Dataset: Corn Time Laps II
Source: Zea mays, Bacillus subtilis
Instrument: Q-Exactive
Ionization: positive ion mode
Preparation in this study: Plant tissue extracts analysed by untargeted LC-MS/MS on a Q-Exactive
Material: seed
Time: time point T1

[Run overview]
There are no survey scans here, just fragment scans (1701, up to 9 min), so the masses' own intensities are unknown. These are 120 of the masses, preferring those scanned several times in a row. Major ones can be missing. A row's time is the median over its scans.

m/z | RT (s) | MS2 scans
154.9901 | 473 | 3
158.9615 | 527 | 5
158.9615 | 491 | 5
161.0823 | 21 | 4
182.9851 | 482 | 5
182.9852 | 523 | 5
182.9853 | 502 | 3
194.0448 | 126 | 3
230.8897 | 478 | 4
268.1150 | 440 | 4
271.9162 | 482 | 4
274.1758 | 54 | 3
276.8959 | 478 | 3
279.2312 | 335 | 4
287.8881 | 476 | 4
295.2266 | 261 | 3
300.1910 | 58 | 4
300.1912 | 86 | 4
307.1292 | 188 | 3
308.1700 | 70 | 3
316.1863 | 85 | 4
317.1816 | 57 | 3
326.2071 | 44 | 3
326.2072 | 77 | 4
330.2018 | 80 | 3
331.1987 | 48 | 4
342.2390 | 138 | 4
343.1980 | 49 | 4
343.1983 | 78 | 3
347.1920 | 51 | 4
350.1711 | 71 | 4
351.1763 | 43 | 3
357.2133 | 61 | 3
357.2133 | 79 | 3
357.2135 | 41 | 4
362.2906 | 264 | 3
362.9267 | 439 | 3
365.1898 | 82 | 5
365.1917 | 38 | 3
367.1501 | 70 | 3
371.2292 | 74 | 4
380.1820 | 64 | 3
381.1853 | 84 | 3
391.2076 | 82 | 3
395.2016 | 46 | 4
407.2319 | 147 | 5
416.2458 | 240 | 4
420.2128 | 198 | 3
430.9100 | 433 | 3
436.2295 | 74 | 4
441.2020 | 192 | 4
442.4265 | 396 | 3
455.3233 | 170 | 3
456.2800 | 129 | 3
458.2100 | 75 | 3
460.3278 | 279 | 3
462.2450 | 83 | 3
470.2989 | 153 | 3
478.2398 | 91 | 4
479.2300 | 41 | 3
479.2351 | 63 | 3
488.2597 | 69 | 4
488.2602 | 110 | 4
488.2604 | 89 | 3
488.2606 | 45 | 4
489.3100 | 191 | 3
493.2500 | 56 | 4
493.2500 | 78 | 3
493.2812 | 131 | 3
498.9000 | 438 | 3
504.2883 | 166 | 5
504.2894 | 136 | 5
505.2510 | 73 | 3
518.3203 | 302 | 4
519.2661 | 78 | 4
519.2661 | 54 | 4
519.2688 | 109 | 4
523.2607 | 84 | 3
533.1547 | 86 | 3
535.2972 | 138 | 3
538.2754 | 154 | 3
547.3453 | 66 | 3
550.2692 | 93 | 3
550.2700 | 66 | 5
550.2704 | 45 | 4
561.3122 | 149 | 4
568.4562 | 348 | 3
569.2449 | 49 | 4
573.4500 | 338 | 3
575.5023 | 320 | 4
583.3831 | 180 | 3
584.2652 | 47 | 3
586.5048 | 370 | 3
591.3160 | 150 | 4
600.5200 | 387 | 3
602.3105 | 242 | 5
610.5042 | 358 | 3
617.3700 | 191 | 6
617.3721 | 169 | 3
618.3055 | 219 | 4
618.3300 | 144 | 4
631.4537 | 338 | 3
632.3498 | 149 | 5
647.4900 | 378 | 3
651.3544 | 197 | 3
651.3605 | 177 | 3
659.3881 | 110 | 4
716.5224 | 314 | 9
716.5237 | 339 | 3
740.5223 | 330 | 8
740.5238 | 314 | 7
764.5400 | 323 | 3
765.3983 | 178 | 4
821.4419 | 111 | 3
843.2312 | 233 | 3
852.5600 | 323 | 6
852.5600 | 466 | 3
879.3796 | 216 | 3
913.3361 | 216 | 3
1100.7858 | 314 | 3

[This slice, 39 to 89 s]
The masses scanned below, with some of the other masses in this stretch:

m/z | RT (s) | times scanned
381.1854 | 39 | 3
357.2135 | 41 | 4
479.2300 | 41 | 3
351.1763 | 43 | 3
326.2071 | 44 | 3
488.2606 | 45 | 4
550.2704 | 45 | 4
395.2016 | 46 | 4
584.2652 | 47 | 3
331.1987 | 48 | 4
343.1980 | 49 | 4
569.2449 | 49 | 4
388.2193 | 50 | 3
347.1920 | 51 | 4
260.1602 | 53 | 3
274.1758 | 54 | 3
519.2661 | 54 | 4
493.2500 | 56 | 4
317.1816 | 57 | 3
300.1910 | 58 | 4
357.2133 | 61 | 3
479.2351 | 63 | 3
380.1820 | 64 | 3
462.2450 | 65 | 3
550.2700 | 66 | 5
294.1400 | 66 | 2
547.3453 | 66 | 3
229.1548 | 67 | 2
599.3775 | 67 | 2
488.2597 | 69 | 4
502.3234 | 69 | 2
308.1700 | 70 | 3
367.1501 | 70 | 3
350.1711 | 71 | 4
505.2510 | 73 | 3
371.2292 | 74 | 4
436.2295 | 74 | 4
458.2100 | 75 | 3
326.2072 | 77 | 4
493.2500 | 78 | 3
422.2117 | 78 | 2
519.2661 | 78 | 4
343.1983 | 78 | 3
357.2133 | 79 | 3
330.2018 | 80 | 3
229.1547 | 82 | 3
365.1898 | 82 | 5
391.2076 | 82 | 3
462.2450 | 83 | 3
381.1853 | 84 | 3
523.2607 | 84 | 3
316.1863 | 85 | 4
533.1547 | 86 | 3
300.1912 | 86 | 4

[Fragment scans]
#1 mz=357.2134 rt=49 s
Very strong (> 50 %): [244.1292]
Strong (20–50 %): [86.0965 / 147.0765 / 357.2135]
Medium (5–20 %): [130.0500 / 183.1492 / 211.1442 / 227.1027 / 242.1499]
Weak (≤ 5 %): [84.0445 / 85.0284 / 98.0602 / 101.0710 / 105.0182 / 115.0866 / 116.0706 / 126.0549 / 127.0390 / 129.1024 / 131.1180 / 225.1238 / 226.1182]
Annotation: Tentatively Ile-Pro-Gln, CCC(C)C(N)C(=O)N1CCCC1C(=O)NC(CCC(N)=O)C(=O)O or a related isomer (C16H28N4O5, [M+H]+). (p = 0.50).
Structure candidates for C16H28N4O5 [M+H]+, most likely first:
- 0.12 Ile-Pro-Gln, CCC(C)C(N)C(=O)N1CCCC1C(=O)NC(CCC(N)=O)C(=O)O
- 0.12 Leu-Pro-Gln, CC(C)CC(N)C(=O)N1CCCC1C(=O)NC(CCC(N)=O)C(=O)O
- 0.76 something else
Annotated peaks:
- 86.0965: C5H12N+
- 130.0500: C5H8NO3+
- 147.0765: C5H11N2O3+
- 183.1492: C10H19N2O+
- 211.1442: C11H19N2O2+
- 227.1027: C10H15N2O4+
- 242.1499: C11H20N3O3+
- 244.1292: C10H18N3O4+
- 357.2135: C16H29N4O5+ precursor

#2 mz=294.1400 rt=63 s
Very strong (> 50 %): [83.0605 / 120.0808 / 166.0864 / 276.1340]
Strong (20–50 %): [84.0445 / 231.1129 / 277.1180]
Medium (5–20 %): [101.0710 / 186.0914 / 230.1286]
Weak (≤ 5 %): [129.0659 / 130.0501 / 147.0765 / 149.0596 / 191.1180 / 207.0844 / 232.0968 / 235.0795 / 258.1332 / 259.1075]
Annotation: By mass alone: 101.0710 C4H9N2O+, 84.0445 C4H6NO+, 83.0605 C4H7N2+.

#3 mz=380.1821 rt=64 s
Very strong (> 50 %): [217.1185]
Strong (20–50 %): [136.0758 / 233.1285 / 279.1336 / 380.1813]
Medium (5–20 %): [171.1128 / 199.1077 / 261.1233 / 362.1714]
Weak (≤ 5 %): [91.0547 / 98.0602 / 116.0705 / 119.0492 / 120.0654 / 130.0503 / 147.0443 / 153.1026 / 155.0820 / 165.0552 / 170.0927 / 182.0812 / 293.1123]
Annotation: Likely Tyr-Pro-Thr, CC(O)C(NC(=O)C1CCCN1C(=O)C(N)Cc1ccc(O)cc1)C(=O)O or a close isomer (C18H25N3O6, [M+H]+). (p = 0.73).
Annotated peaks:
- 136.0758: C8H10NO+
- 171.1128: C8H15N2O2+
- 182.0812: C9H12NO3+
- 199.1077: C9H15N2O3+
- 217.1185: C9H17N2O4+
- 233.1285: C13H17N2O2+
- 261.1233: C14H17N2O3+
- 279.1336: C14H19N2O4+
- 293.1123: C14H17N2O5+
- 362.1714: C18H24N3O5+
- 380.1813: C18H26N3O6+ precursor

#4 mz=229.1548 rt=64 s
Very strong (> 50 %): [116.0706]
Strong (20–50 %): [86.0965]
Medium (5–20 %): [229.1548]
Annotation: C11H21N2O3+; most likely C11H20N2O3 as [M+H]+. No structure assigned. (p = 0.99). Class: Carboxylic acids and derivatives.
Structure candidates for C11H20N2O3 [M+H]+, most likely first:
- 0.29 H-Ile-Pro-OH, CCC(C)C(N)C(=O)N1CCCC1C(=O)O
- 0.17 Leucylproline, CC(C)CC(N)C(=O)N1CCCC1C(=O)O
- 0.54 something else
Annotated peaks:
- 86.0965: C5H12N+
- 116.0706: C5H10NO2+
- 229.1548: C11H21N2O3+ precursor

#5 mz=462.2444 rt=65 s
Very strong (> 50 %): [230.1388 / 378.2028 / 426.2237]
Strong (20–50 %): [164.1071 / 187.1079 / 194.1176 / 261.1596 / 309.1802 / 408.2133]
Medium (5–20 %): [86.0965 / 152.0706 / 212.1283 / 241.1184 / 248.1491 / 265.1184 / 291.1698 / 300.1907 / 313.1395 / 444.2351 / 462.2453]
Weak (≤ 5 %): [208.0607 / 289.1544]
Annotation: C20H36N3O9+; most likely C20H35N3O9 as [M+H]+. No structure assigned. (p = 0.84). Class: Carboxylic acids and derivatives. A better scan would help confirm this.
Structure candidates for C20H35N3O9 [M+H]+, most likely first:
- 0.07 CCC(C)C(NCC(=O)C(O)C(O)C(O)CO)C(=O)N1CCCC1C(=O)NC(C)C(=O)O (in silico)
- 0.07 CC(C)CC(NCC(=O)C(O)C(O)C(O)CO)C(=O)N1CCCC1C(=O)NC(C)C(=O)O (in silico)
- 0.86 something else
Annotated peaks:
- 86.0965: C5H12N+
- 152.0706: C8H10NO2+
- 164.1071: C10H14NO+
- 187.1079: C8H15N2O3+
- 194.1176: C11H16NO2+
- 212.1283: C11H18NO3+
- 230.1388: C11H20NO4+
- 241.1184: C11H17N2O4+
- 248.1491: C11H22NO5+
- 300.1907: C14H26N3O4+
- 309.1802: C16H25N2O4+
- 313.1395: C14H21N2O6+
- 378.2028: C19H28N3O5+
- 408.2133: C20H30N3O6+
- 426.2237: C20H32N3O7+
- 444.2351: C20H34N3O8+
- 462.2453: C20H36N3O9+ precursor

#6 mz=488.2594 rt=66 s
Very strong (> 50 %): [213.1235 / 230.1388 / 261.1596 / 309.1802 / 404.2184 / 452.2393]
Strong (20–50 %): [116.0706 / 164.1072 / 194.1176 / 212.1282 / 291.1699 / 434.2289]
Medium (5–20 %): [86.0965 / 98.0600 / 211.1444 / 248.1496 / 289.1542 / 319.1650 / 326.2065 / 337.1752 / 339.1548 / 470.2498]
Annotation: C22H38N3O9+; most likely C22H37N3O9 as [M+H]+. No structure assigned. (p = 0.85).
Structure candidates for C22H37N3O9 [M+H]+, most likely first:
- 0.09 CC(C)CC(NCC(=O)C(O)C(O)C(O)CO)C(=O)N1CCCC1C(=O)N1CCCC1C(=O)O (in silico)
- 0.05 CCC(C)C(NCC(=O)C(O)C(O)C(O)CO)C(=O)N1CCCC1C(=O)N1CCCC1C(=O)O (in silico)
- 0.86 something else
Annotated peaks:
- 86.0965: C5H12N+
- 98.0600: C5H8NO+
- 116.0706: C5H10NO2+
- 164.1072: C10H14NO+
- 194.1176: C11H16NO2+
- 211.1444: C11H19N2O2+
- 212.1282: C11H18NO3+
- 213.1235: C10H17N2O3+
- 230.1388: C11H20NO4+
- 248.1496: C11H22NO5+
- 261.1596: C15H21N2O2+
- 291.1699: C16H23N2O3+
- 309.1802: C16H25N2O4+
- 326.2065: C16H28N3O4+
- 337.1752: C17H25N2O5+
- 339.1548: C16H23N2O6+
- 404.2184: C21H30N3O5+
- 434.2289: C22H32N3O6+
- 452.2393: C22H34N3O7+
- 470.2498: C22H36N3O8+

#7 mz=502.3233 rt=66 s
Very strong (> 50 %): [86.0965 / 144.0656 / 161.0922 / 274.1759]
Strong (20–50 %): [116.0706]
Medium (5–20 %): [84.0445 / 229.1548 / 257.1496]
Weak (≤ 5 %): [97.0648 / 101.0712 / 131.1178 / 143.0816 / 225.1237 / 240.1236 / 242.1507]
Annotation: Tentative composition C23H44N5O7+. (p = 0.70).
Annotated peaks:
- 84.0445: C4H6NO+
- 86.0965: C5H12N+
- 116.0706: C5H10NO2+
- 131.1178: C6H15N2O+
- 144.0656: C6H10NO3+
- 161.0922: C6H13N2O3+
- 229.1548: C11H21N2O3+
- 242.1507: C11H20N3O3+
- 257.1496: C12H21N2O4+
- 274.1759: C12H24N3O4+

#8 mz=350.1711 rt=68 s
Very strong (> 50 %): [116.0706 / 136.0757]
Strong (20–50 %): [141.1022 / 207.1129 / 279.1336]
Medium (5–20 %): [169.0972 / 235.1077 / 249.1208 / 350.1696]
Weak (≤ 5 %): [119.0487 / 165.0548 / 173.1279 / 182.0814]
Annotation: Likely Ala-Tyr-Pro, CC(N)C(=O)NC(Cc1ccc(O)cc1)C(=O)N1CCCC1C(=O)O or a close isomer (C17H23N3O5, [M+H]+). (p = 0.71). Class: Carboxylic acids and derivatives.
Annotated peaks:
- 116.0706: C5H10NO2+
- 136.0757: C8H10NO+
- 141.1022: C7H13N2O+
- 169.0972: C8H13N2O2+
- 207.1129: C11H15N2O2+
- 235.1077: C12H15N2O3+
- 279.1336: C14H19N2O4+
- 350.1696: C17H24N3O5+ precursor

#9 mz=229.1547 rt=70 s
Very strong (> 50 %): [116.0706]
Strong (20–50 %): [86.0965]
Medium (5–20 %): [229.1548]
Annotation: C11H21N2O3+; most likely C11H20N2O3 as [M+H]+. No structure assigned. (p = 0.99). Class: Carboxylic acids and derivatives.
Structure candidates for C11H20N2O3 [M+H]+, most likely first:
- 0.29 H-Ile-Pro-OH, CCC(C)C(N)C(=O)N1CCCC1C(=O)O
- 0.17 Leucylproline, CC(C)CC(N)C(=O)N1CCCC1C(=O)O
- 0.54 something else
Annotated peaks:
- 86.0965: C5H12N+
- 116.0706: C5H10NO2+
- 229.1548: C11H21N2O3+ precursor

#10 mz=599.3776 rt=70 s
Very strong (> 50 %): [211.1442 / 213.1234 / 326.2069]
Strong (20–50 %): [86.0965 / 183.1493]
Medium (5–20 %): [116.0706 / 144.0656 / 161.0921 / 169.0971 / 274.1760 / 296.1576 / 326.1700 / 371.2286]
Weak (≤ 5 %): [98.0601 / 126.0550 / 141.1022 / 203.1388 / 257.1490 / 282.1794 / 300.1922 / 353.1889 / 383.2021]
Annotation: By mass alone: 144.0656 C6H10NO3+, 116.0706 C5H10NO2+, 86.0965 C5H12N+.

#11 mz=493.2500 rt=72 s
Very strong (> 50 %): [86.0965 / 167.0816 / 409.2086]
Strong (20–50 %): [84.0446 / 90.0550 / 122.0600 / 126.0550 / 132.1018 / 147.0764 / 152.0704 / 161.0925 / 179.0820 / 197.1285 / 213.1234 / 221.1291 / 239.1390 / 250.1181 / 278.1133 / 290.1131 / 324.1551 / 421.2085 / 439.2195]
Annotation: C20H37N4O10+; most likely C20H36N4O10 as [M+H]+. No structure assigned. A better scan would help confirm this. (p = 0.71).
Annotated peaks:
- 84.0446: C4H6NO+
- 86.0965: C5H12N+
- 90.0550: C3H8NO2+
- 122.0600: C7H8NO+
- 126.0550: C6H8NO2+
- 132.1018: C6H14NO2+
- 147.0764: C5H11N2O3+
- 152.0704: C8H10NO2+
- 161.0925: C6H13N2O3+
- 167.0816: C8H11N2O2+
- 179.0820: C9H11N2O2+
- 197.1285: C10H17N2O2+
- 213.1234: C10H17N2O3+
- 221.1291: C12H17N2O2+
- 239.1390: C12H19N2O3+
- 250.1181: C12H16N3O3+
- 324.1551: C17H24O6+•
- 439.2195: C20H31N4O7+

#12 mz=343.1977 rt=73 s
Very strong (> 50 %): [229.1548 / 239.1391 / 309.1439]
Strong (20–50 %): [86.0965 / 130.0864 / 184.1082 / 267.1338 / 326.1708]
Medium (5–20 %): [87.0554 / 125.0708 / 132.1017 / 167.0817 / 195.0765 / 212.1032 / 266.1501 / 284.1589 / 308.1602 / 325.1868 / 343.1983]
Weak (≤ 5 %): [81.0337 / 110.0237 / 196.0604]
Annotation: Tentative composition C15H27N4O5+. (p = 0.77).
Annotated peaks:
- 81.0337: C5H5O+
- 86.0965: C5H12N+
- 87.0554: C3H7N2O+
- 110.0237: C5H4NO2+
- 125.0708: C6H9N2O+
- 130.0864: C6H12NO2+
- 132.1017: C6H14NO2+
- 167.0817: C8H11N2O2+
- 184.1082: C8H14N3O2+
- 195.0765: C9H11N2O3+
- 196.0604: C9H10NO4+
- 212.1032: C9H14N3O3+
- 229.1548: C11H21N2O3+
- 239.1391: C12H19N2O3+
- 266.1501: C13H20N3O3+
- 267.1338: C13H19N2O4+
- 284.1589: C13H22N3O4+
- 308.1602: C15H22N3O4+
- 325.1868: C15H25N4O4+
- 326.1708: C15H24N3O5+
- 343.1983: C15H27N4O5+ precursor

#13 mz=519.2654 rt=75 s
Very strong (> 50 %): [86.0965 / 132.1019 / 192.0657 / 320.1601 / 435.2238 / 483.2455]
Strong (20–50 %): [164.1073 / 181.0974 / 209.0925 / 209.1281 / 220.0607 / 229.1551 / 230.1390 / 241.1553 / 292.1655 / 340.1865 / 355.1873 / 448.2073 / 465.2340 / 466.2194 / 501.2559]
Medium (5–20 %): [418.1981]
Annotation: C22H39N4O10+; most likely C22H38N4O10 as [M+H]+. No structure assigned. (p = 0.75).
Annotated peaks:
- 86.0965: C5H12N+
- 132.1019: C6H14NO2+
- 164.1073: C10H14NO+
- 181.0974: C9H13N2O2+
- 192.0657: C10H10NO3+
- 209.0925: C10H13N2O3+
- 209.1281: C11H17N2O2+
- 220.0607: C11H10NO4+
- 229.1551: C11H21N2O3+
- 230.1390: C11H20NO4+
- 241.1553: C12H21N2O3+
- 292.1655: C15H22N3O3+
- 320.1601: C18H24O5+•
- 340.1865: C16H26N3O5+
- 355.1873: C17H27N2O6+
- 418.1981: C21H28N3O6+
- 448.2073: C22H30N3O7+
- 465.2340: C22H33N4O7+
- 466.2194: C22H32N3O8+
- 483.2455: C22H35N4O8+
- 501.2559: C22H37N4O9+

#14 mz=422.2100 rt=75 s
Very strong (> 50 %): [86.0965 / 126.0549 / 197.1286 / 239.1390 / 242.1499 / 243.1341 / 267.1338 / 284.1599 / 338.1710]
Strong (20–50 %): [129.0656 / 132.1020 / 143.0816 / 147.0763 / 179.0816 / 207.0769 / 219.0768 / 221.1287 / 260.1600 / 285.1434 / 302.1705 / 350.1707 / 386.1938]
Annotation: Tentative composition C17H32N3O9+. A better scan would help confirm this. (p = 0.61).
Annotated peaks:
- 86.0965: C5H12N+
- 126.0549: C6H8NO2+
- 129.0656: C5H9N2O2+
- 132.1020: C6H14NO2+
- 143.0816: C6H11N2O2+
- 147.0763: C5H11N2O3+
- 179.0816: C9H11N2O2+
- 197.1286: C10H17N2O2+
- 207.0769: C10H11N2O3+
- 219.0768: C11H11N2O3+
- 221.1287: C12H17N2O2+
- 239.1390: C12H19N2O3+
- 242.1499: C11H20N3O3+
- 243.1341: C11H19N2O4+
- 260.1600: C11H22N3O4+
- 284.1599: C13H22N3O4+
- 285.1434: C13H21N2O5+
- 302.1705: C13H24N3O5+
- 338.1710: C16H24N3O5+
- 350.1707: C17H24N3O5+
- 386.1938: C17H28N3O7+

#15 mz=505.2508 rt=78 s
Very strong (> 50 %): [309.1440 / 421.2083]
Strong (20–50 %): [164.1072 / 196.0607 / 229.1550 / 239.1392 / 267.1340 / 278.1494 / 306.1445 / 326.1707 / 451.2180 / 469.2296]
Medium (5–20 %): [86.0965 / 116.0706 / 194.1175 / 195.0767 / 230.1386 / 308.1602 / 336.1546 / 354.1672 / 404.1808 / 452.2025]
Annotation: Tentative composition C21H37N4O10+. (p = 0.64).
Annotated peaks:
- 86.0965: C5H12N+
- 116.0706: C5H10NO2+
- 164.1072: C10H14NO+
- 194.1175: C11H16NO2+
- 195.0767: C9H11N2O3+
- 196.0607: C9H10NO4+
- 229.1550: C11H21N2O3+
- 230.1386: C11H20NO4+
- 239.1392: C12H19N2O3+
- 267.1340: C13H19N2O4+
- 278.1494: C14H20N3O3+
- 306.1445: C17H22O5+•
- 308.1602: C15H22N3O4+
- 309.1440: C15H21N2O5+
- 326.1707: C15H24N3O5+
- 354.1672: C16H24N3O6+
- 404.1808: C20H26N3O6+
- 451.2180: C21H31N4O7+
- 452.2025: C21H30N3O8+
- 469.2296: C21H33N4O8+

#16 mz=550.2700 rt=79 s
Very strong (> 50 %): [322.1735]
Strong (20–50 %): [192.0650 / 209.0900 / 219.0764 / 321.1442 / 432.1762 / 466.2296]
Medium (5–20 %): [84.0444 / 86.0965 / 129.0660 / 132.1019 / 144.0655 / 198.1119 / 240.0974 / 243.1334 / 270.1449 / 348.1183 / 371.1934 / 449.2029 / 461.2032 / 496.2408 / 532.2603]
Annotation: C22H40N5O11+; most likely C22H39N5O11 as [M+H]+. No structure assigned. A better scan would help confirm this. (p = 0.71).
Annotated peaks:
- 84.0444: C4H6NO+
- 86.0965: C5H12N+
- 129.0660: C5H9N2O2+
- 132.1019: C6H14NO2+
- 144.0655: C6H10NO3+
- 192.0650: C10H10NO3+
- 198.1119: C10H16NO3+
- 219.0764: C11H11N2O3+
- 240.0974: C10H14N3O4+
- 243.1334: C11H19N2O4+
- 270.1449: C12H20N3O4+
- 348.1183: C13H20N2O9+•
- 432.1762: C21H26N3O7+
- 496.2408: C22H34N5O8+
- 532.2603: C22H38N5O10+

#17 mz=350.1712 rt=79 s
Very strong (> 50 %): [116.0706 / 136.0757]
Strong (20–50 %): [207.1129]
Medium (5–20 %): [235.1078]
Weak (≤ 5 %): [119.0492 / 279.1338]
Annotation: Likely Ala-Tyr-Pro, CC(N)C(=O)NC(Cc1ccc(O)cc1)C(=O)N1CCCC1C(=O)O or a close isomer (C17H23N3O5, [M+H]+). (p = 0.72). Class: Carboxylic acids and derivatives.
Annotated peaks:
- 116.0706: C5H10NO2+
- 136.0757: C8H10NO+
- 207.1129: C11H15N2O2+
- 235.1078: C12H15N2O3+

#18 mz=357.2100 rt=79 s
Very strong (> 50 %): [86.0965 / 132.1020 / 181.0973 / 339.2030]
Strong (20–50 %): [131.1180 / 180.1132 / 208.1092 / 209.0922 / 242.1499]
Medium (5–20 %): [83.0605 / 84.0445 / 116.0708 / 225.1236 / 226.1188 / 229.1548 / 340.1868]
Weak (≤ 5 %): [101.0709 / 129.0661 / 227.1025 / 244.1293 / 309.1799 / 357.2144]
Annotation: Tentative composition C16H29N4O5+. (p = 0.79).
Annotated peaks:
- 83.0605: C4H7N2+
- 84.0445: C4H6NO+
- 86.0965: C5H12N+
- 116.0708: C5H10NO2+
- 131.1180: C6H15N2O+
- 132.1020: C6H14NO2+
- 180.1132: C9H14N3O+
- 181.0973: C9H13N2O2+
- 209.0922: C10H13N2O3+
- 225.1236: C11H17N2O3+
- 226.1188: C10H16N3O3+
- 229.1548: C11H21N2O3+
- 242.1499: C11H20N3O3+
- 339.2030: C16H27N4O4+
- 340.1868: C16H26N3O5+
- 357.2144: C16H29N4O5+ precursor

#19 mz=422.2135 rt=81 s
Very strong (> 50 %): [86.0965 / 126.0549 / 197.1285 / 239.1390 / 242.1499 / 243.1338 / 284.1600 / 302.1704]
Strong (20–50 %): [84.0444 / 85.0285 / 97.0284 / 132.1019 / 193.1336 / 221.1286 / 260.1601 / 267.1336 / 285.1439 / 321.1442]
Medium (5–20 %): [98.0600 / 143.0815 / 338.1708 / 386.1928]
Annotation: C17H32N3O9+; most likely C17H31N3O9 as [M+H]+. No structure assigned. (p = 0.81).
Annotated peaks:
- 84.0444: C4H6NO+
- 85.0285: C4H5O2+
- 86.0965: C5H12N+
- 97.0284: C5H5O2+
- 98.0600: C5H8NO+
- 126.0549: C6H8NO2+
- 132.1019: C6H14NO2+
- 143.0815: C6H11N2O2+
- 193.1336: C11H17N2O+
- 197.1285: C10H17N2O2+
- 221.1286: C12H17N2O2+
- 239.1390: C12H19N2O3+
- 242.1499: C11H20N3O3+
- 243.1338: C11H19N2O4+
- 260.1601: C11H22N3O4+
- 284.1600: C13H22N3O4+
- 285.1439: C13H21N2O5+
- 302.1704: C13H24N3O5+
- 321.1442: C16H21N2O5+
- 338.1708: C16H24N3O5+
- 386.1928: C17H28N3O7+

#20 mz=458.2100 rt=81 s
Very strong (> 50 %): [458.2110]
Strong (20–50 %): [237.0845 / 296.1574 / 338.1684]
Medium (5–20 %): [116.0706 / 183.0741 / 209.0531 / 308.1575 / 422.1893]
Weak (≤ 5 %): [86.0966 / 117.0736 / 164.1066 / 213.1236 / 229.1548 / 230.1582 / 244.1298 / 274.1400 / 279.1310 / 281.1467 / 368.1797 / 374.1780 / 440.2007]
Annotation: Tentative composition C18H33N3NaO9+. (p = 0.63).
Annotated peaks:
- 86.0966: C5H12N+
- 116.0706: C5H10NO2+
- 183.0741: C6H12N2NaO3+
- 209.0531: C7H10N2NaO4+
- 237.0845: C9H14N2NaO4+
- 279.1310: C12H20N2NaO4+
- 296.1574: C12H23N3NaO4+
- 308.1575: C13H23N3NaO4+
- 338.1684: C14H25N3NaO5+
- 458.2110: C18H33N3NaO9+ precursor

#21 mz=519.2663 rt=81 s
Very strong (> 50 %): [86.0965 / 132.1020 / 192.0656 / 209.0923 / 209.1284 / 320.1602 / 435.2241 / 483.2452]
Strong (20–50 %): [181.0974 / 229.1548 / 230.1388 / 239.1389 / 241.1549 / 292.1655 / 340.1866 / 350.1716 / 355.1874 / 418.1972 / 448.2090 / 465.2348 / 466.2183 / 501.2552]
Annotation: C22H39N4O10+; most likely C22H38N4O10 as [M+H]+. No structure assigned. (p = 0.75).
Annotated peaks:
- 86.0965: C5H12N+
- 132.1020: C6H14NO2+
- 181.0974: C9H13N2O2+
- 192.0656: C10H10NO3+
- 209.0923: C10H13N2O3+
- 209.1284: C11H17N2O2+
- 229.1548: C11H21N2O3+
- 230.1388: C11H20NO4+
- 239.1389: C12H19N2O3+
- 241.1549: C12H21N2O3+
- 292.1655: C15H22N3O3+
- 320.1602: C18H24O5+•
- 340.1866: C16H26N3O5+
- 350.1716: C19H26O6+•
- 355.1874: C17H27N2O6+
- 418.1972: C21H28N3O6+
- 448.2090: C22H30N3O7+
- 465.2348: C22H33N4O7+
- 466.2183: C22H32N3O8+
- 483.2452: C22H35N4O8+
- 501.2552: C22H37N4O9+

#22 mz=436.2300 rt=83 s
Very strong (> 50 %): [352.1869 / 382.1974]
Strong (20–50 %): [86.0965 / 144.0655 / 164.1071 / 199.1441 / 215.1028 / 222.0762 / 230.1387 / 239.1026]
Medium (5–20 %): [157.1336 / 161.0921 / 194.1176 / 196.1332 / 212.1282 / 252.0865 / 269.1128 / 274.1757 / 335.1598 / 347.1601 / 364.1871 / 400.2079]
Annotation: C18H34N3O9+; most likely C18H33N3O9 as [M+H]+. No structure assigned. (p = 0.78).
Annotated peaks:
- 86.0965: C5H12N+
- 144.0655: C6H10NO3+
- 157.1336: C8H17N2O+
- 161.0921: C6H13N2O3+
- 164.1071: C10H14NO+
- 194.1176: C11H16NO2+
- 196.1332: C11H18NO2+
- 199.1441: C10H19N2O2+
- 212.1282: C11H18NO3+
- 215.1028: C9H15N2O4+
- 222.0762: C11H12NO4+
- 230.1387: C11H20NO4+
- 239.1026: C11H15N2O4+
- 274.1757: C12H24N3O4+
- 335.1598: C17H23N2O5+
- 347.1601: C18H23N2O5+
- 352.1869: C17H26N3O5+
- 364.1871: C18H26N3O5+
- 382.1974: C18H28N3O6+
- 400.2079: C18H30N3O7+

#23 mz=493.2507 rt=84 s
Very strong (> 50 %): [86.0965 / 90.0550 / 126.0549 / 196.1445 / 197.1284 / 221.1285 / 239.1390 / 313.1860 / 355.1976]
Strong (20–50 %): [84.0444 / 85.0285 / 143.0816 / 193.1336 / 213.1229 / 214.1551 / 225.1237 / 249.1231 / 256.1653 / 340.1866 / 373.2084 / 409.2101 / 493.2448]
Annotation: C20H37N4O10+; most likely C20H36N4O10 as [M+H]+. No structure assigned. (p = 0.77).
Annotated peaks:
- 84.0444: C4H6NO+
- 85.0285: C4H5O2+
- 86.0965: C5H12N+
- 90.0550: C3H8NO2+
- 126.0549: C6H8NO2+
- 143.0816: C6H11N2O2+
- 193.1336: C11H17N2O+
- 196.1445: C10H18N3O+
- 197.1284: C10H17N2O2+
- 213.1229: C10H17N2O3+
- 214.1551: C10H20N3O2+
- 221.1285: C12H17N2O2+
- 225.1237: C11H17N2O3+
- 239.1390: C12H19N2O3+
- 249.1231: C13H17N2O3+
- 256.1653: C12H22N3O3+
- 340.1866: C16H26N3O5+
- 409.2101: C19H29N4O6+
- 493.2448: C20H37N4O10+ precursor

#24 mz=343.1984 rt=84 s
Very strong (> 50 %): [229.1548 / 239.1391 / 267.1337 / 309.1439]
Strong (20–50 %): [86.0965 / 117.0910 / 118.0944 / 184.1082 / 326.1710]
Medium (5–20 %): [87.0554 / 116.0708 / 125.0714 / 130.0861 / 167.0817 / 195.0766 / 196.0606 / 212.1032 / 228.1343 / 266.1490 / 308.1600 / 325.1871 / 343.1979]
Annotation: Tentative composition C15H27N4O5+. (p = 0.77).
Annotated peaks:
- 86.0965: C5H12N+
- 87.0554: C3H7N2O+
- 116.0708: C5H10NO2+
- 117.0910: C6H13O2+
- 125.0714: C6H9N2O+
- 130.0861: C6H12NO2+
- 167.0817: C8H11N2O2+
- 184.1082: C8H14N3O2+
- 195.0766: C9H11N2O3+
- 196.0606: C9H10NO4+
- 212.1032: C9H14N3O3+
- 228.1343: C10H18N3O3+
- 229.1548: C11H21N2O3+
- 239.1391: C12H19N2O3+
- 266.1490: C13H20N3O3+
- 267.1337: C13H19N2O4+
- 308.1600: C15H22N3O4+
- 325.1871: C15H25N4O4+
- 326.1710: C15H24N3O5+
- 343.1979: C15H27N4O5+ precursor

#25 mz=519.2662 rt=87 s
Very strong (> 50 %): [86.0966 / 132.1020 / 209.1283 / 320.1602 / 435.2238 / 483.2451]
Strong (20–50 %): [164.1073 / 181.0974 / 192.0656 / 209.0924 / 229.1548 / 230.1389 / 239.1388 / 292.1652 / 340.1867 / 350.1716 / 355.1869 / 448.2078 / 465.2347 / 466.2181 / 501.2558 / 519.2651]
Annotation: C22H39N4O10+; most likely C22H38N4O10 as [M+H]+. No structure assigned. (p = 0.75).
Annotated peaks:
- 86.0966: C5H12N+
- 132.1020: C6H14NO2+
- 164.1073: C10H14NO+
- 181.0974: C9H13N2O2+
- 192.0656: C10H10NO3+
- 209.0924: C10H13N2O3+
- 209.1283: C11H17N2O2+
- 229.1548: C11H21N2O3+
- 230.1389: C11H20NO4+
- 239.1388: C12H19N2O3+
- 292.1652: C15H22N3O3+
- 320.1602: C18H24O5+•
- 340.1867: C16H26N3O5+
- 350.1716: C19H26O6+•
- 355.1869: C17H27N2O6+
- 448.2078: C22H30N3O7+
- 465.2347: C22H33N4O7+
- 466.2181: C22H32N3O8+
- 483.2451: C22H35N4O8+
- 501.2558: C22H37N4O9+
- 519.2651: C22H39N4O10+ precursor

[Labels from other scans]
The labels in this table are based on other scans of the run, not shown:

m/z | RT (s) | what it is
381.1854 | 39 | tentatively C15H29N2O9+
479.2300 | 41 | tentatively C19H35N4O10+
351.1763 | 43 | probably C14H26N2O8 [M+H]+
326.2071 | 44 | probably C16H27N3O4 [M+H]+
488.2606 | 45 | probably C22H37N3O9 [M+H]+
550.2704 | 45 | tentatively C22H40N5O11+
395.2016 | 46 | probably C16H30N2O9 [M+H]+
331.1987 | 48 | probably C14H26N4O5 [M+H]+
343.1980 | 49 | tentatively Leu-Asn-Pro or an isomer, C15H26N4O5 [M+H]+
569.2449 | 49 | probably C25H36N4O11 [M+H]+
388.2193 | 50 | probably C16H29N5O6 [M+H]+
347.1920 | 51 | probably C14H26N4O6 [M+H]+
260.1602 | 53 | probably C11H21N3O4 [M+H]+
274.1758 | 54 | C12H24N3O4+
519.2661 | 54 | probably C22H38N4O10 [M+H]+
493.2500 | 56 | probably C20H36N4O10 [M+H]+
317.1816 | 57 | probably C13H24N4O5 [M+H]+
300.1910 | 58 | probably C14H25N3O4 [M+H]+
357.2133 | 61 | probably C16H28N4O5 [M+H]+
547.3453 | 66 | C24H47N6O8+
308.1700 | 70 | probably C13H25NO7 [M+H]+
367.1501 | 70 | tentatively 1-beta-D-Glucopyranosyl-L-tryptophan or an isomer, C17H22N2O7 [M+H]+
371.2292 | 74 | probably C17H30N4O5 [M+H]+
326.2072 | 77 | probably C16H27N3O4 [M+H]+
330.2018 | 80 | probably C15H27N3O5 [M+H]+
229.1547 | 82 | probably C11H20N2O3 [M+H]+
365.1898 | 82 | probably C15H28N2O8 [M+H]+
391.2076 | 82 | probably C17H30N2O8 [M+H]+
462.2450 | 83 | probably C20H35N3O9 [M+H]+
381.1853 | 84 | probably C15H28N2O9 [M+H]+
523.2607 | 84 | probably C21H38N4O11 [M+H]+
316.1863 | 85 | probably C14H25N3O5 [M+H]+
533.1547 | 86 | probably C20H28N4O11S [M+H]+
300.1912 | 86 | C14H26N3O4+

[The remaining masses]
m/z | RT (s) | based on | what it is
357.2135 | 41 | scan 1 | tentatively Ile-Pro-Gln or an isomer, C16H28N4O5 [M+H]+
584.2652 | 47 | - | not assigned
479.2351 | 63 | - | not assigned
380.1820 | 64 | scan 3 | likely Tyr-Pro-Thr or an isomer, C18H25N3O6 [M+H]+
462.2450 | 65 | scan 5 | probably C20H35N3O9 [M+H]+
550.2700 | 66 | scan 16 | probably C22H39N5O11 [M+H]+
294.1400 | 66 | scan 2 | not assigned
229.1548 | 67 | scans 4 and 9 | probably C11H20N2O3 [M+H]+
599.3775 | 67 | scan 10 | not assigned
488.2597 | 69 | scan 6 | probably C22H37N3O9 [M+H]+
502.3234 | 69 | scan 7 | tentatively C23H44N5O7+
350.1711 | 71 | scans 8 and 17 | likely Ala-Tyr-Pro or an isomer, C17H23N3O5 [M+H]+
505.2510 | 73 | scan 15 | tentatively C21H37N4O10+
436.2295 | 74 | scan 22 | probably C18H33N3O9 [M+H]+
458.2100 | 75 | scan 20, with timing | probably [M+Na]+ of the molecule that gives 436.2295 (C18H33N3O9)
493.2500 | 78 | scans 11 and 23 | probably C20H36N4O10 [M+H]+
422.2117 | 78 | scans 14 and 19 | probably C17H31N3O9 [M+H]+
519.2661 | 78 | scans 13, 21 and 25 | probably C22H38N4O10 [M+H]+
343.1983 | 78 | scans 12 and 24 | tentatively C15H27N4O5+
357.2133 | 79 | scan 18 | tentatively C16H29N4O5+

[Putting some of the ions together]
- At 74 s, 2 masses probably come from one molecule, C18H33N3O9: 436.2295 [M+H]+ and 458.2100 [M+Na]+.